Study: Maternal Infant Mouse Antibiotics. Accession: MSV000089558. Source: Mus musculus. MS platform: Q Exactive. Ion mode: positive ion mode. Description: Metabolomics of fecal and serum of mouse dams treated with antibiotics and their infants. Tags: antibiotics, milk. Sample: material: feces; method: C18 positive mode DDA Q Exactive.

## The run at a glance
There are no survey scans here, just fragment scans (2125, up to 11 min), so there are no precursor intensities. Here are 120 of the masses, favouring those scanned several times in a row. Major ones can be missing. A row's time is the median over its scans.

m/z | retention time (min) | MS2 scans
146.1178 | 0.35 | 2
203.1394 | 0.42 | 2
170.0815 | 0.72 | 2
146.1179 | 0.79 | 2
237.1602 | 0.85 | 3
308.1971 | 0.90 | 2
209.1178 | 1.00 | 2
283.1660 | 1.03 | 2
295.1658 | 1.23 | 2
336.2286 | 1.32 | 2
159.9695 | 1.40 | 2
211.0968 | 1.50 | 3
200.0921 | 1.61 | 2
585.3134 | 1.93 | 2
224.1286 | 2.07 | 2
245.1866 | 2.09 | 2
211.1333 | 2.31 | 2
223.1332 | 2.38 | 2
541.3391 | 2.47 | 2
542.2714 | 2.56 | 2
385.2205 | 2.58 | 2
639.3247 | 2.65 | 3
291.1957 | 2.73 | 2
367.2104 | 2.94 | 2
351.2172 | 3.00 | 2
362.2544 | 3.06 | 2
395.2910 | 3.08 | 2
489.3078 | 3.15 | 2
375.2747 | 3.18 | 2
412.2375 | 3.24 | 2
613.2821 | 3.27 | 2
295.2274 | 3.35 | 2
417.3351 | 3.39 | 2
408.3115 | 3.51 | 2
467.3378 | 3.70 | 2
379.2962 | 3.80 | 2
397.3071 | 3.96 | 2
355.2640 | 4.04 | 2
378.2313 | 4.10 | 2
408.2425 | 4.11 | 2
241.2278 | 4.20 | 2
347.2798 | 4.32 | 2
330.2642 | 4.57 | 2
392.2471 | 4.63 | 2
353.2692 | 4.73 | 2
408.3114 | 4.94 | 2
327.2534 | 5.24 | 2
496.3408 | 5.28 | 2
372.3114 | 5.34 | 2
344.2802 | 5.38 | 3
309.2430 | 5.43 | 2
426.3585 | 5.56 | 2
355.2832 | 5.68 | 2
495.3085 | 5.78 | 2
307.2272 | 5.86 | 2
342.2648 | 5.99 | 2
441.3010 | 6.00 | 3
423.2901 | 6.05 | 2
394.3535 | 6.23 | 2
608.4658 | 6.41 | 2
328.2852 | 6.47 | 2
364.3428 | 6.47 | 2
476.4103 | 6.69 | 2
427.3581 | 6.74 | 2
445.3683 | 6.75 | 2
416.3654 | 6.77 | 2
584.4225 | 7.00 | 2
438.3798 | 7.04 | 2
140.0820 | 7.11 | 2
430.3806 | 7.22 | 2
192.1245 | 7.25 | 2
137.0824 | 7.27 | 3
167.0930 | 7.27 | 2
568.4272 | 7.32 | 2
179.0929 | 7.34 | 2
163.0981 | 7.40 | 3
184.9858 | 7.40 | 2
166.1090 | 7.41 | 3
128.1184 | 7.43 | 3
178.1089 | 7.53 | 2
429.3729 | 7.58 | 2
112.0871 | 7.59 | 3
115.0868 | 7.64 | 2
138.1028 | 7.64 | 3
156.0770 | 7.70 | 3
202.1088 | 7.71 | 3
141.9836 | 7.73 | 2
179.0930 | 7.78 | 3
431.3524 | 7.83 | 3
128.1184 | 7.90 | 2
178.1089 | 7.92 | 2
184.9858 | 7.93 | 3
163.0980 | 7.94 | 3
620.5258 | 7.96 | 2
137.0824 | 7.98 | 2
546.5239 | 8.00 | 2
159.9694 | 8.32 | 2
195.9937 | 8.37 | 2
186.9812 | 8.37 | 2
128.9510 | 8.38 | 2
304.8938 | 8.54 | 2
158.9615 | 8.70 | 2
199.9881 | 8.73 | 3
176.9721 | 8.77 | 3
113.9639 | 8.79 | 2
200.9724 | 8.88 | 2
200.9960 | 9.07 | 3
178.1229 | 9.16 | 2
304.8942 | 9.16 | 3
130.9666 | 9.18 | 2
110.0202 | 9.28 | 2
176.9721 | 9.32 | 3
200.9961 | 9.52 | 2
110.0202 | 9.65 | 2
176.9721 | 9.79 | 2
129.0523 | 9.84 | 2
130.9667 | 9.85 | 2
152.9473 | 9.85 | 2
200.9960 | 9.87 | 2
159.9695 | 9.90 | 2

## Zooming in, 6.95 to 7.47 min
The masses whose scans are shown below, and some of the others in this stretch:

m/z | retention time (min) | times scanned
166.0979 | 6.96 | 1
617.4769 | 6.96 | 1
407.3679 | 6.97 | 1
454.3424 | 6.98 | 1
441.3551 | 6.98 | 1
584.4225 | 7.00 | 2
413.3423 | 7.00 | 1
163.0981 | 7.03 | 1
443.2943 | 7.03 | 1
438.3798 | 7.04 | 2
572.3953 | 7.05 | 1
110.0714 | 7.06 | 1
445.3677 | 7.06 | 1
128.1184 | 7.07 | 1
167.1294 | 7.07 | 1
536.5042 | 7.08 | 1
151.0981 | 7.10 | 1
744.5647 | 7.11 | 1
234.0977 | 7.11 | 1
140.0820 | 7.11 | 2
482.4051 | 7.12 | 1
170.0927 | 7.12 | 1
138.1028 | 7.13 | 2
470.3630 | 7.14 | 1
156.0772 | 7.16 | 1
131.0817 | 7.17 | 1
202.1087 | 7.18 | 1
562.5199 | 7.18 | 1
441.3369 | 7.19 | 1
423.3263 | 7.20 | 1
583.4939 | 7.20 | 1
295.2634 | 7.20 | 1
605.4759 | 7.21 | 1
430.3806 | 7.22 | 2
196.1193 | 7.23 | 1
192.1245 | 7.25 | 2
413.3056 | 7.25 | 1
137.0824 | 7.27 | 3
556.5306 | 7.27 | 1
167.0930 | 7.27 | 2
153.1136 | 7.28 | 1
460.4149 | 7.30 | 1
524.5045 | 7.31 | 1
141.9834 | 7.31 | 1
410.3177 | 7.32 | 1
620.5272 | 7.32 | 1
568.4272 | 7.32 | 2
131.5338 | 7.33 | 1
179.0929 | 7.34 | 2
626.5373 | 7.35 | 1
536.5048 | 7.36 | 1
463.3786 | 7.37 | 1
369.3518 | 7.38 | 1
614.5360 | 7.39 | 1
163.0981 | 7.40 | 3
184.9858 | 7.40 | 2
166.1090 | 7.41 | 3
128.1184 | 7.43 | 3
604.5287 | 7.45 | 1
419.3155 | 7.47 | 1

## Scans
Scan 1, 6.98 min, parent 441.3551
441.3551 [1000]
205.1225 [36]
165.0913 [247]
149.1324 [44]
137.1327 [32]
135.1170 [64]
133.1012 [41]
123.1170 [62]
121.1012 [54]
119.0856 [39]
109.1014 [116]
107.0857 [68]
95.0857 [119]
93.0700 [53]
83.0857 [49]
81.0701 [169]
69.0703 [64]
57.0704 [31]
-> C24H50NaO5+; most likely C24H50O5 as [M+Na]+. No structure assigned. This ion alone may not settle the call. Estimated probability 0.79.
Peak assignments: 57.0704: C4H9+; 69.0703: C5H9+; 81.0701: C6H9+; 83.0857: C6H11+; 93.0700: C7H9+; 95.0857: C7H11+; 107.0857: C8H11+; 109.1014: C8H13+; 119.0856: C9H11+; 123.1170: C9H15+; 133.1012: C10H13+; 135.1170: C10H15+; 137.1327: C10H17+; 149.1324: C11H17+; 441.3551: precursor

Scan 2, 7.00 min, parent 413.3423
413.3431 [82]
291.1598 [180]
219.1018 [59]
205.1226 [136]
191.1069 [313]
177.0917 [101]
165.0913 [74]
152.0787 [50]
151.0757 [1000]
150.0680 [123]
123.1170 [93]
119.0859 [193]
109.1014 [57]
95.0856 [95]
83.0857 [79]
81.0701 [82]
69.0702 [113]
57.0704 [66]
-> Tentatively CC(C)=CCCC(C)CCCC(C)=CCCC1(C)CCc2cc(O)c(C)c(C)c2O1 or a related isomer (C28H44O2, [M+H]+). Estimated probability 0.50.
Chance of each structure for C28H44O2 [M+H]+: CC(C)=CCCC(C)CCCC(C)=CCCC1(C)CCc2cc(O)c(C)c(C)c2O1: 33%; CC(=CCCC1(C)CCc2c(C)c(O)cc(C)c2O1)CCC=C(C)CCCC(C)C: 19%; none of these: 48%
Peak assignments: 57.0704: C4H9+; 69.0702: C5H9+; 81.0701: C6H9+; 83.0857: C6H11+; 95.0856: C7H11+; 109.1014: C8H13+; 119.0859: C9H11+; 123.1170: C9H15+; 150.0680: C9H10O2+•; 151.0757: C9H11O2+; 165.0913: C10H13O2+; 177.0917: C11H13O2+; 191.1069: C12H15O2+; 205.1226: C13H17O2+; 413.3431: precursor

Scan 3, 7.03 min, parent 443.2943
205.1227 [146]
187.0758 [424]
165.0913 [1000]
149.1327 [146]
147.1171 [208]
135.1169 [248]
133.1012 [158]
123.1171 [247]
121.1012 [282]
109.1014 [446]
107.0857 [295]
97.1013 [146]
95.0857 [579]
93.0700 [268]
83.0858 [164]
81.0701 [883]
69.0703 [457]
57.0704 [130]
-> Ion formula probably C31H39O2+. Estimated probability 0.87. Class: Prenol lipids.
Chance of each structure: CC(=CCCC(C)=CCC1=C(C)C(=O)c2ccccc2C1=O)CCC=C(C)CCC1OC1(C)C as [M+H-H2O]+: 8%; omega-hydroxymenaquinone-4, CC(=CCCC(C)=CCCC(C)=CCCC(C)=CCC1=C(C)C(=O)c2ccccc2C1=O)CO as [M+H-H2O]+: 8%; CC(C)=CCCC(C)=CCCC(C)=CC=CC(C)=CCC1=C(C)C(=O)c2ccccc2C1=O as [M+H]+ (in silico): 6%; none of these: 78%
Peak assignments: 57.0704: C4H9+; 69.0703: C5H9+; 81.0701: C6H9+; 83.0858: C6H11+; 93.0700: C7H9+; 95.0857: C7H11+; 97.1013: C7H13+; 107.0857: C8H11+; 109.1014: C8H13+; 123.1171: C9H15+; 133.1012: C10H13+; 135.1169: C10H15+; 147.1171: C11H15+; 149.1327: C11H17+; 165.0913: C10H13O2+; 187.0758: C12H11O2+; 205.1227: C13H17O2+

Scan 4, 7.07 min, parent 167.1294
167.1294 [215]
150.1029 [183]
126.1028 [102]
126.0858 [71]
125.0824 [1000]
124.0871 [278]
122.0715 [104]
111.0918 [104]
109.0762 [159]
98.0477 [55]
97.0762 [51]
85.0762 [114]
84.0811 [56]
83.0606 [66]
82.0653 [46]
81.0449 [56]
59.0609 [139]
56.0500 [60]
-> Ion formula C8H15N4+; adduct and structure open. Estimated probability 1.00.
Peak assignments: 56.0500: C3H6N+ (loss of C5H9N3); 59.0609: C2H7N2+ (loss of C6H8N2); 81.0449: C4H5N2+ (loss of C4H10N2); 82.0653: C5H8N+ (loss of C3H7N3); 83.0606: C4H7N2+ (loss of C4H8N2); 84.0811: C5H10N+ (loss of C3H5N3); 85.0762: C4H9N2+ (loss of C4H6N2); 97.0762: C5H9N2+ (loss of C3H6N2); 109.0762: C6H9N2+ (loss of C2H6N2); 111.0918: C6H11N2+ (loss of C2H4N2); 122.0715: C6H8N3+ (loss of C2H7N); 124.0871: C6H10N3+ (loss of C2H5N); 125.0824: C5H9N4+ (loss of C3H6); 126.1028: C6H12N3+ (loss of C2H3N); 150.1029: C8H12N3+ (loss of NH3); 167.1294: precursor

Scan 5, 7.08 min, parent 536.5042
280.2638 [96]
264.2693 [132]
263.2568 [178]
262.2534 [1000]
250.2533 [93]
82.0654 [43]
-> C34H66NO3+; most likely C34H65NO3 as [M+H]+. No structure assigned. Estimated probability 0.98.
Peak assignments: 82.0654: C5H8N+; 250.2533: C17H32N+; 262.2534: C18H32N+; 264.2693: C18H34N+; 280.2638: C18H34NO+

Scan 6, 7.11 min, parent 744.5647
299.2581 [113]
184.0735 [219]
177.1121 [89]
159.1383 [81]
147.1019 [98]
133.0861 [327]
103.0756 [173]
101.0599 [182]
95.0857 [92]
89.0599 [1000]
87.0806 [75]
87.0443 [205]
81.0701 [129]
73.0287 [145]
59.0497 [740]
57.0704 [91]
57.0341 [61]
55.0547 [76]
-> Fragments with one fitting formula: 159.1383 C9H19O2+, 147.1019 C7H15O3+, 133.0861 C6H13O3+, 103.0756 C5H11O2+, 101.0599 C5H9O2+, 95.0857 C7H11+, 89.0599 C4H9O2+, 87.0806 C5H11O+, 87.0443 C4H7O2+, 81.0701 C6H9+, 73.0287 C3H5O2+, 59.0497 C3H7O+, 57.0704 C4H9+, 57.0341 C3H5O+, 55.0547 C4H7+. Formula candidates: C41H78NO10+, score 0.29.

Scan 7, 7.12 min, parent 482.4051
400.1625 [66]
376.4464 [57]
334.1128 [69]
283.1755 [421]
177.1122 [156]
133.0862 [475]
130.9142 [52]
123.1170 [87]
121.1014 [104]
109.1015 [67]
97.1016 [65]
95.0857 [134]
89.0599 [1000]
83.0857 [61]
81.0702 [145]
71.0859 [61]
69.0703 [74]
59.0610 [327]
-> C25H56NO7+; most likely C25H52O7 as [M+NH4]+. No structure assigned. Estimated probability 0.81.
Chance of each structure for C25H52O7 [M+NH4]+: CCCCCCCCCCCCCOCCOCCOCCOCCOCCOCCO: 13%; CCCCCCCCCCCC(C)OCCOCCOCCOCCOCCOCCO (in silico): 7%; none of these: 80%
Peak assignments: 69.0703: C5H9+; 71.0859: C5H11+; 81.0702: C6H9+; 83.0857: C6H11+; 95.0857: C7H11+; 97.1016: C7H13+; 109.1015: C8H13+; 123.1170: C9H15+; 283.1755: C12H27O7+ (loss of C13H29N)

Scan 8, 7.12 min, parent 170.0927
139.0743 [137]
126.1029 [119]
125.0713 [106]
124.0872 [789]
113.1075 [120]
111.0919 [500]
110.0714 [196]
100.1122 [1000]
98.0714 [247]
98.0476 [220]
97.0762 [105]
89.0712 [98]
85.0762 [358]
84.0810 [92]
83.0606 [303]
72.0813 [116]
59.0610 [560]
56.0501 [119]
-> C7H12N3O2+; most likely C7H11N3O2 as [M+H]+. No structure assigned. Estimated probability 0.78.
Chance of each structure: 1-Methyl-L-histidine, Cn1cnc(CC(N)C(=O)O)c1 as [M+H]+: 6%; 3-methylhistidine, C[n+]1c[nH]cc1CC(N)C(=O)O as [M+H]+: 6%; 2-(1H-imidazol-5-ylmethylamino)propanoic acid, CC(NCc1cnc[nH]1)C(=O)O as [M+H]+: 4%; none of these: 84%
Peak assignments: 56.0501: C3H6N+ (loss of C4H6N2O2); 59.0610: C2H7N2+ (loss of C5H5NO2); 72.0813: C4H10N+ (loss of C3H2N2O2); 83.0606: C4H7N2+ (loss of C3H5NO2); 84.0810: C5H10N+ (loss of C2H2N2O2); 85.0762: C4H9N2+ (loss of C3H3NO2); 89.0712: C3H9N2O+ (loss of C4H3NO); 97.0762: C5H9N2+ (loss of C2H3NO2); 98.0714: C4H8N3+ (loss of C3H4O2); 110.0714: C5H8N3+ (loss of C2H4O2); 111.0919: C6H11N2+ (loss of CHNO2); 124.0872: C6H10N3+ (loss of CH2O2); 125.0713: C6H9N2O+ (loss of CH3NO); 126.1029: C6H12N3+ (loss of CO2); 139.0743: C6H9N3O+•

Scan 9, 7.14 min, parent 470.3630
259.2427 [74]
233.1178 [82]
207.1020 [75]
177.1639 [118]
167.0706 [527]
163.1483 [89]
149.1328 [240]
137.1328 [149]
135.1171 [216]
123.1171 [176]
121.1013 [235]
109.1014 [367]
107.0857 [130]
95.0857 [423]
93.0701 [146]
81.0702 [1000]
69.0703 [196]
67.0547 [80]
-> Ion formula C30H48NO3+; adduct and structure open. Estimated probability 1.00.
Peak assignments: 67.0547: C5H7+; 69.0703: C5H9+; 81.0702: C6H9+; 93.0701: C7H9+; 95.0857: C7H11+; 107.0857: C8H11+; 109.1014: C8H13+; 123.1171: C9H15+; 135.1171: C10H15+; 137.1328: C10H17+; 149.1328: C11H17+; 163.1483: C12H19+; 167.0706: C9H11O3+; 177.1639: C13H21+; 207.1020: C12H15O3+; 233.1178: C14H17O3+; 259.2427: C19H31+

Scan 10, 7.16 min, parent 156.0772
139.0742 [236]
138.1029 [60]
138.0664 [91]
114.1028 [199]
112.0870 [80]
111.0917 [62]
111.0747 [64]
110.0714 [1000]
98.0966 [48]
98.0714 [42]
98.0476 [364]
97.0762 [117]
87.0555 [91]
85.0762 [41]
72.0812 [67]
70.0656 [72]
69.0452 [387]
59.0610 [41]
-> [M+H]+ of C6H9N3O2, probably histidine, NC(Cc1c[nH]cn1)C(=O)O. Estimated probability 0.77.
Chance of each structure for C6H9N3O2 [M+H]+: histidine, NC(Cc1c[nH]cn1)C(=O)O: 77%; none of these: 23%
Peak assignments: 59.0610: C2H7N2+ (loss of C4H3NO2); 69.0452: C3H5N2+ (loss of C3H5NO2); 70.0656: C4H8N+ (loss of C2H2N2O2); 72.0812: C4H10N+ (loss of C2N2O2); 85.0762: C4H9N2+ (loss of C2HNO2); 87.0555: C3H7N2O+ (loss of C3H3NO); 97.0762: C5H9N2+ (loss of CHNO2); 98.0714: C4H8N3+ (loss of C2H2O2); 110.0714: C5H8N3+ histidine immonium; 112.0870: C5H10N3+ (loss of CO2); 138.0664: C6H8N3O+ (loss of H2O); 139.0742: C6H9N3O+•

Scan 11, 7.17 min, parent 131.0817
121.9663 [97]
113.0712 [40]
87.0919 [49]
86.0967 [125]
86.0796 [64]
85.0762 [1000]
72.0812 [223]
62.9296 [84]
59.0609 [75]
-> C5H11N2O2+; most likely C5H10N2O2 as [M+H]+. No structure assigned. Estimated probability 0.91.
Peak assignments: 59.0609: C2H7N2+ (loss of C3H4O2); 72.0812: C4H10N+ (loss of CHNO2); 85.0762: C4H9N2+ (loss of CH2O2); 87.0919: C4H11N2+ (loss of CO2); 113.0712: C5H9N2O+ (loss of H2O)

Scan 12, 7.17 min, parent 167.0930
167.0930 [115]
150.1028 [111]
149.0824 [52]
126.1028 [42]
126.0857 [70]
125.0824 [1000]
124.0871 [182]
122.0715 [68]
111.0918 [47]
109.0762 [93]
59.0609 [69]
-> Ion formula C7H11N4O+; adduct and structure open. Estimated probability 0.98.
Peak assignments: 59.0609: C2H7N2+ (loss of C5H4N2O); 109.0762: C6H9N2+ (loss of CH2N2O); 111.0918: C6H11N2+ (loss of CN2O); 122.0715: C6H8N3+ (loss of CH3NO); 124.0871: C6H10N3+ (loss of HNCO); 125.0824: C5H9N4+ (loss of C2H2O); 149.0824: C7H9N4+ (loss of H2O); 167.0930: precursor

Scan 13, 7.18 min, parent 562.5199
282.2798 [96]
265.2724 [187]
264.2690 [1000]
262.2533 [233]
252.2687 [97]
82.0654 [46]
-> Level 3: Cer 18:1;O2/18:2 | C36H67NO3 | [M+H]+.
Peak assignments: 82.0654: C5H8N+; 252.2687: C17H34N+; 262.2533: C18H32N+; 264.2690: C18H34N+; 282.2798: C18H36NO+

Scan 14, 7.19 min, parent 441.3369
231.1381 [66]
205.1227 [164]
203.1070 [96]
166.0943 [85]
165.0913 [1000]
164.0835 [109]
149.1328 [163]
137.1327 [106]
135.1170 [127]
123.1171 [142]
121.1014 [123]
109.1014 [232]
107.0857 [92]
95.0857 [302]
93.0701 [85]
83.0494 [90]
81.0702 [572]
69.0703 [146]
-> C29H45O3+; most likely C29H44O3 as [M+H]+. No structure assigned. Estimated probability 0.81.
Chance of each structure for C29H44O3 [M+H]+: Vatiquinone, CC(C)=CCCC(C)=CCCC(C)=CCCC(C)(O)CCC1=C(C)C(=O)C(C)=C(C)C1=O: 41%; 13'-hydroxy-alpha-tocotrienol, CC(=CCCC(C)=CCCC(C)=CCCC1(C)CCc2c(C)c(O)c(C)c(C)c2O1)CO: 13%; CC(C)=CCCC(C)=CCCC(C)=CCCC1(C)CCc2c(CO)c(O)c(C)c(C)c2O1: 6%; none of these: 40%
Peak assignments: 69.0703: C5H9+; 81.0702: C6H9+; 83.0494: C5H7O+; 93.0701: C7H9+; 95.0857: C7H11+; 107.0857: C8H11+; 109.1014: C8H13+; 123.1171: C9H15+; 135.1170: C10H15+; 137.1327: C10H17+; 149.1328: C11H17+; 164.0835: C10H12O2+•; 165.0913: C10H13O2+; 203.1070: C13H15O2+; 205.1227: C13H17O2+; 231.1381: C15H19O2+

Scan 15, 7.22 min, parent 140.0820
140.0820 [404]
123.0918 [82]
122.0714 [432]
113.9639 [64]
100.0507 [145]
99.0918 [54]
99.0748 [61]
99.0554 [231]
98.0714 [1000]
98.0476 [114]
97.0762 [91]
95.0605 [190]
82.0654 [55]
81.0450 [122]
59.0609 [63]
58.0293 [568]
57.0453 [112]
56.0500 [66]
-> Ion formula C6H10N3O+; adduct and structure open. Estimated probability 0.99.
Peak assignments: 56.0500: C3H6N+ (loss of C3H4N2O); 57.0453: C2H5N2+ (loss of C4H5NO); 58.0293: C2H4NO+ (loss of C4H6N2); 59.0609: C2H7N2+ (loss of C4H3NO); 81.0450: C4H5N2+ (loss of C2H5NO); 82.0654: C5H8N+ (loss of CH2N2O); 95.0605: C5H7N2+ (loss of CH3NO); 97.0762: C5H9N2+ (loss of HNCO); 98.0714: C4H8N3+ (loss of C2H2O); 99.0554: C4H7N2O+ (loss of C2H3N); 100.0507: C3H6N3O+ (loss of C3H4); 122.0714: C6H8N3+ (loss of H2O); 140.0820: precursor

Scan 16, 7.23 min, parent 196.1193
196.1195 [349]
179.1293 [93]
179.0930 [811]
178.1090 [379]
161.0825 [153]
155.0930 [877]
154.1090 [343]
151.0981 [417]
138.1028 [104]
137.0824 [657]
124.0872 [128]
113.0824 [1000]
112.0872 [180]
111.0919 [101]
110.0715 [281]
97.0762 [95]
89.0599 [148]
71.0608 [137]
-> Ion formula C8H14N5O+; adduct and structure open. Estimated probability 0.98.
Peak assignments: 71.0608: C3H7N2+ (loss of C5H7N3O); 97.0762: C5H9N2+ (loss of C3H5N3O); 110.0715: C5H8N3+ (loss of C3H6N2O); 111.0919: C6H11N2+ (loss of C2H3N3O); 112.0872: C5H10N3+ (loss of C3H4N2O); 113.0824: C4H9N4+ (loss of C4H5NO); 124.0872: C6H10N3+ (loss of C2H4N2O); 137.0824: C6H9N4+ (loss of C2H5NO); 138.1028: C7H12N3+ (loss of CH2N2O); 151.0981: C7H11N4+ (loss of CH3NO); 154.1090: C6H12N5+ (loss of C2H2O); 155.0930: C6H11N4O+ (loss of C2H3N); 161.0825: C8H9N4+ (loss of H2O + NH3); 178.1090: C8H12N5+ (loss of H2O); 179.0930: C8H11N4O+ (loss of NH3); 196.1195: precursor

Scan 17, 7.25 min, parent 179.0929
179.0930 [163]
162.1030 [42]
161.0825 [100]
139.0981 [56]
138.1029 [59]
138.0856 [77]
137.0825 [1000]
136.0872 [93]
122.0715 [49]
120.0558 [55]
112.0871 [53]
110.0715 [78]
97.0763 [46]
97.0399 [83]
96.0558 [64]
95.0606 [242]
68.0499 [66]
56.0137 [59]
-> Ion formula C8H11N4O+; adduct and structure open. Estimated probability 0.96.
Peak assignments: 56.0137: C2H2NO+ (loss of C6H9N3); 68.0499: C4H6N+ (loss of C4H5N3O); 95.0606: C5H7N2+ (loss of C3H4N2O); 96.0558: C4H6N3+ (loss of C4H5NO); 97.0399: C4H5N2O+ (loss of C4H6N2); 97.0763: C5H9N2+ (loss of C3H2N2O); 110.0715: C5H8N3+ (loss of C3H3NO); 112.0871: C5H10N3+ (loss of C3HNO); 120.0558: C6H6N3+ (loss of C2H5NO); 122.0715: C6H8N3+ (loss of C2H3NO); 136.0872: C7H10N3+ (loss of HNCO); 137.0825: C6H9N4+ (loss of C2H2O); 161.0825: C8H9N4+ (loss of H2O); 179.0930: precursor

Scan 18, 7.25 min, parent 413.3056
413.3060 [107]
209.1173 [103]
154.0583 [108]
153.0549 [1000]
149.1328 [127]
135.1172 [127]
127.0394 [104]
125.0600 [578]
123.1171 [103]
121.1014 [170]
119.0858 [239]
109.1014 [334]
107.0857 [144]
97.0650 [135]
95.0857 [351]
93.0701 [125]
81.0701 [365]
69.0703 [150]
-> Ion formula C27H41O3+; adduct and structure open. Estimated probability 1.00.
Peak assignments: 69.0703: C5H9+; 81.0701: C6H9+; 93.0701: C7H9+; 95.0857: C7H11+; 97.0650: C6H9O+; 107.0857: C8H11+; 109.1014: C8H13+; 119.0858: C9H11+; 123.1171: C9H15+; 125.0600: C7H9O2+; 127.0394: C6H7O3+; 135.1172: C10H15+; 149.1328: C11H17+; 153.0549: C8H9O3+; 209.1173: C12H17O3+; 413.3060: precursor

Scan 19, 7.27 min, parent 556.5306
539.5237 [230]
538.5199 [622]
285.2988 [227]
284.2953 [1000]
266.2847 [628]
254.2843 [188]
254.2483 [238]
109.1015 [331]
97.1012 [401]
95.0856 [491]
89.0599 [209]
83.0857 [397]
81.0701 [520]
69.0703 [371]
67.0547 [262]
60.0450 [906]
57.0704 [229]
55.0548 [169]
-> C34H70NO4+; most likely C34H69NO4 as [M+H]+. No structure assigned. Estimated probability 0.97.
Peak assignments: 55.0548: C4H7+; 57.0704: C4H9+; 60.0450: C2H6NO+; 67.0547: C5H7+; 69.0703: C5H9+; 81.0701: C6H9+; 83.0857: C6H11+; 95.0856: C7H11+; 97.1012: C7H13+; 109.1015: C8H13+; 254.2483: C16H32NO+; 254.2843: C17H36N+; 266.2847: C18H36N+; 284.2953: C18H38NO+; 538.5199: C34H68NO3+ (loss of H2O)

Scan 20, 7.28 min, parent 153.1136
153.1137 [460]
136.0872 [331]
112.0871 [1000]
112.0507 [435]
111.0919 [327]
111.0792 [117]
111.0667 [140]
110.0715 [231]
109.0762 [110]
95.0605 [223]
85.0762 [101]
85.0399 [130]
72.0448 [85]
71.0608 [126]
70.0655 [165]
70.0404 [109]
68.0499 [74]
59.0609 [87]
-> Ion formula C7H13N4+; adduct and structure open. Estimated probability 0.99.
Peak assignments: 59.0609: C2H7N2+ (loss of C5H6N2); 68.0499: C4H6N+ (loss of C3H7N3); 70.0655: C4H8N+ (loss of C3H5N3); 71.0608: C3H7N2+ (loss of C4H6N2); 85.0762: C4H9N2+ (loss of C3H4N2); 95.0605: C5H7N2+ (loss of C2H6N2); 109.0762: C6H9N2+ (loss of CH4N2); 110.0715: C5H8N3+ (loss of C2H5N); 111.0667: C4H7N4+ (loss of C3H6); 111.0919: C6H11N2+ (loss of CH2N2); 112.0871: C5H10N3+ (loss of C2H3N); 136.0872: C7H10N3+ (loss of NH3); 153.1137: precursor

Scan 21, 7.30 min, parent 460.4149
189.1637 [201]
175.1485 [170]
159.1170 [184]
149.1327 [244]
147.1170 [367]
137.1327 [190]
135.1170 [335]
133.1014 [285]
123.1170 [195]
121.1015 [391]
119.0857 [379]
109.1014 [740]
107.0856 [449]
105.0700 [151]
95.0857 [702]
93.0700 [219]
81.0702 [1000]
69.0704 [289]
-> C30H54NO2+; most likely C30H50O2 as [M+NH4]+. No structure assigned. Estimated probability 0.95.
Chance of each structure for C30H50O2 [M+NH4]+: diepoxysqualene, CC(=CCCC=C(C)CCC=C(C)CCC1OC1(C)C)CCC=C(C)CCC1OC1(C)C: 20%; CC(=CCCC=C(C)CCC1OC1(C)C)CCC=C(C)CCC=C(C)CCC1OC1(C)C: 3%; none of these: 77%
Peak assignments: 69.0704: C5H9+; 81.0702: C6H9+; 93.0700: C7H9+; 95.0857: C7H11+; 105.0700: C8H9+; 107.0856: C8H11+; 109.1014: C8H13+; 119.0857: C9H11+; 123.1170: C9H15+; 133.1014: C10H13+; 135.1170: C10H15+; 137.1327: C10H17+; 147.1170: C11H15+; 149.1327: C11H17+; 159.1170: C12H15+; 175.1485: C13H19+; 189.1637: C14H21+

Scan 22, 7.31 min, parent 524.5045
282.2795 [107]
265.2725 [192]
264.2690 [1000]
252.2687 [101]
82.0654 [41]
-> Level 3: Cer 18:1;O2/15:0 | C33H65NO3 | [M+H]+.
Peak assignments: 82.0654: C5H8N+; 252.2687: C17H34N+; 264.2690: C18H34N+; 282.2795: C18H36NO+

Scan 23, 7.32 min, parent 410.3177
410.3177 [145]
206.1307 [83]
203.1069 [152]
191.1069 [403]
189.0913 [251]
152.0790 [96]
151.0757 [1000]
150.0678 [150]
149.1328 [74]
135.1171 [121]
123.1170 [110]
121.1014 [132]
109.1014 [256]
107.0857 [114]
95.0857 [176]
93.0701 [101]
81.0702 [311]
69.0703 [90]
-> Level 4: C28H42O2+.
Peak assignments: 69.0703: C5H9+; 81.0702: C6H9+; 93.0701: C7H9+; 95.0857: C7H11+; 107.0857: C8H11+; 109.1014: C8H13+; 123.1170: C9H15+; 135.1171: C10H15+; 149.1328: C11H17+; 150.0678: C9H10O2+•; 151.0757: C9H11O2+; 189.0913: C12H13O2+; 191.1069: C12H15O2+; 203.1069: C13H15O2+; 410.3177: precursor

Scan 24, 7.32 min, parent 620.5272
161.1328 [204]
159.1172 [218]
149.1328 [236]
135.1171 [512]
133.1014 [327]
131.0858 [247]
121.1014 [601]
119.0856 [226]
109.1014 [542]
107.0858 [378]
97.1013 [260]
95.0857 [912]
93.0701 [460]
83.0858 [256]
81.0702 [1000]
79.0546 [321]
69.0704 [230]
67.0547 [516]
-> C38H70NO5+; most likely C38H66O5 as [M+NH4]+. No structure assigned. Estimated probability 0.90.
Peak assignments: 67.0547: C5H7+; 69.0704: C5H9+; 79.0546: C6H7+; 81.0702: C6H9+; 83.0858: C6H11+; 93.0701: C7H9+; 95.0857: C7H11+; 97.1013: C7H13+; 107.0858: C8H11+; 109.1014: C8H13+; 119.0856: C9H11+; 131.0858: C10H11+; 133.1014: C10H13+; 135.1171: C10H15+; 149.1328: C11H17+; 159.1172: C12H15+; 161.1328: C12H17+

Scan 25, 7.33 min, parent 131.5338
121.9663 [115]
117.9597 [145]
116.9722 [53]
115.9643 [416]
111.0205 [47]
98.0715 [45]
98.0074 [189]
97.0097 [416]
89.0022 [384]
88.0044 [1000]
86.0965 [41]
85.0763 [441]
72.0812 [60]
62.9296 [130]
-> Not annotated.

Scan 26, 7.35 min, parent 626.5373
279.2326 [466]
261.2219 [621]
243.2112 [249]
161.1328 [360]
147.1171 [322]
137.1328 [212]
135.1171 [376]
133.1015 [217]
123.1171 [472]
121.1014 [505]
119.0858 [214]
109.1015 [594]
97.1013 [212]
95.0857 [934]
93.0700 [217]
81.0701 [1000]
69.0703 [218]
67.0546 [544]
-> C37H72NO6+; most likely C37H68O6 as [M+NH4]+. No structure assigned. Estimated probability 0.97.
Chance of each structure for C37H68O6 [M+NH4]+: CCCCCCC(O)CC=CCCCCCCCC(=O)OCOC(=O)CCCCCCCC=CCC(O)CCCCCC: 9%; CCCCCC=CCC(O)CCCCCCCCC(=O)OCOC(=O)CCCCCCCCC(O)CC=CCCCCC: 5%; none of these: 86%
Peak assignments: 67.0546: C5H7+; 69.0703: C5H9+; 81.0701: C6H9+; 93.0700: C7H9+; 95.0857: C7H11+; 97.1013: C7H13+; 109.1015: C8H13+; 119.0858: C9H11+; 123.1171: C9H15+; 133.1015: C10H13+; 135.1171: C10H15+; 137.1328: C10H17+; 147.1171: C11H15+; 161.1328: C12H17+; 243.2112: C18H27+; 261.2219: C18H29O+; 279.2326: C18H31O2+

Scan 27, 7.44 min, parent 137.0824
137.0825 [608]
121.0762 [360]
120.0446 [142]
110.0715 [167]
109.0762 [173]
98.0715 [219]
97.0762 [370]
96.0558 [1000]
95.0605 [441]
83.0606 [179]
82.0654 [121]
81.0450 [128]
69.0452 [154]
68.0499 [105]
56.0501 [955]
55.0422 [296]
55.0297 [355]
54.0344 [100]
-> Ion formula C6H9N4+; adduct and structure open. Estimated probability 0.96.
Peak assignments: 54.0344: C3H4N+ (loss of C3H5N3); 55.0297: C2H3N2+ (loss of C4H6N2); 56.0501: C3H6N+ (loss of C3H3N3); 68.0499: C4H6N+ (loss of C2H3N3); 69.0452: C3H5N2+ (loss of C3H4N2); 81.0450: C4H5N2+ (loss of C2H4N2); 82.0654: C5H8N+ (loss of CHN3); 83.0606: C4H7N2+ (loss of C2H2N2); 95.0605: C5H7N2+ (loss of CH2N2); 96.0558: C4H6N3+ (loss of C2H3N); 97.0762: C5H9N2+ (loss of CN2); 98.0715: C4H8N3+ (loss of C2HN); 110.0715: C5H8N3+ (loss of HCN); 137.0825: precursor

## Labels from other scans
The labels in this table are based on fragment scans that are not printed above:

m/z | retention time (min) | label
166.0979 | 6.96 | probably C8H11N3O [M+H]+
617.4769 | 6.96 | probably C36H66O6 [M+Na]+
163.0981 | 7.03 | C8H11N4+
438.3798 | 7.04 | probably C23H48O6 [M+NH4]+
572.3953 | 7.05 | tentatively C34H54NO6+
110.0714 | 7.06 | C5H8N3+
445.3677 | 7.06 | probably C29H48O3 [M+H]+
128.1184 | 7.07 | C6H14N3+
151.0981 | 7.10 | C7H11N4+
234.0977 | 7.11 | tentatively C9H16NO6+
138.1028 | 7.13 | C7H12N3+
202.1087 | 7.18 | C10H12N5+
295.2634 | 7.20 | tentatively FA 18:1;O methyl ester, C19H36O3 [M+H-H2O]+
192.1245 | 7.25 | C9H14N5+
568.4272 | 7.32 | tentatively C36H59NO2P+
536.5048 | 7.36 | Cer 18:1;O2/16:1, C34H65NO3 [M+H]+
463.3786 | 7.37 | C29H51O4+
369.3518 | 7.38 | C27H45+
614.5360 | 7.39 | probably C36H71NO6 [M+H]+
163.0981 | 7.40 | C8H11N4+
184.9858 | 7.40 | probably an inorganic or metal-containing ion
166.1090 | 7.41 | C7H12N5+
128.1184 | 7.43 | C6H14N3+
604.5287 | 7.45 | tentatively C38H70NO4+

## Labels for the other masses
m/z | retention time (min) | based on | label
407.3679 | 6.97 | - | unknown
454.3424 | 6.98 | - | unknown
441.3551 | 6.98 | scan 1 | probably C24H50O5 [M+Na]+
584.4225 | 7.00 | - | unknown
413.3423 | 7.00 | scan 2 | tentatively CC(C)=CCCC(C)CCCC(C)=CCCC1(C)CCc2cc(O)c(C)c(C)c2O1 or an isomer, C28H44O2 [M+H]+
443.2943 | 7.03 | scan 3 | tentatively C31H39O2+
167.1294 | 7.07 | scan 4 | C8H15N4+
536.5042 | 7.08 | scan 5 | probably C34H65NO3 [M+H]+
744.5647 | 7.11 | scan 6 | unknown
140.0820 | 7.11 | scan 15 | C6H10N3O+
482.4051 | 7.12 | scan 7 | probably C25H52O7 [M+NH4]+
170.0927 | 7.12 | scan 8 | probably C7H11N3O2 [M+H]+
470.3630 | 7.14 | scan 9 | C30H48NO3+
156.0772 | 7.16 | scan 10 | likely histidine, C6H9N3O2 [M+H]+
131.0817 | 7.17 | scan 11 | probably C5H10N2O2 [M+H]+
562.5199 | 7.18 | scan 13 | Cer 18:1;O2/18:2, C36H67NO3 [M+H]+
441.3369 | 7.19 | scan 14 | probably C29H44O3 [M+H]+
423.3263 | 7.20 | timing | probably [M+H-H2O]+ of the molecule that gives 441.3369 (C29H44O3)
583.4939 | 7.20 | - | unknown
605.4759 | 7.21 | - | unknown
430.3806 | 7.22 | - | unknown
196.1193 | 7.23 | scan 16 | C8H14N5O+
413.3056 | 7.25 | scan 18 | C27H41O3+
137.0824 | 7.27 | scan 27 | C6H9N4+
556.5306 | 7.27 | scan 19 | probably C34H69NO4 [M+H]+
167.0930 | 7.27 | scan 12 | C7H11N4O+
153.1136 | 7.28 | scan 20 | C7H13N4+
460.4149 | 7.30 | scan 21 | probably C30H50O2 [M+NH4]+
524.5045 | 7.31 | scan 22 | Cer 18:1;O2/15:0, C33H65NO3 [M+H]+
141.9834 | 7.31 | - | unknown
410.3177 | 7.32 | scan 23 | C28H42O2+
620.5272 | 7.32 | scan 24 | probably C38H66O5 [M+NH4]+
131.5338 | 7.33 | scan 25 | unknown
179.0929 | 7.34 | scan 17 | C8H11N4O+
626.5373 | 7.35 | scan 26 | probably C37H68O6 [M+NH4]+
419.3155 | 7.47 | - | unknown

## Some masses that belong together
- At 7.19 min, 2 masses probably come from one molecule, C29H44O3: 441.3369 [M+H]+ and 423.3263 [M+H-H2O]+.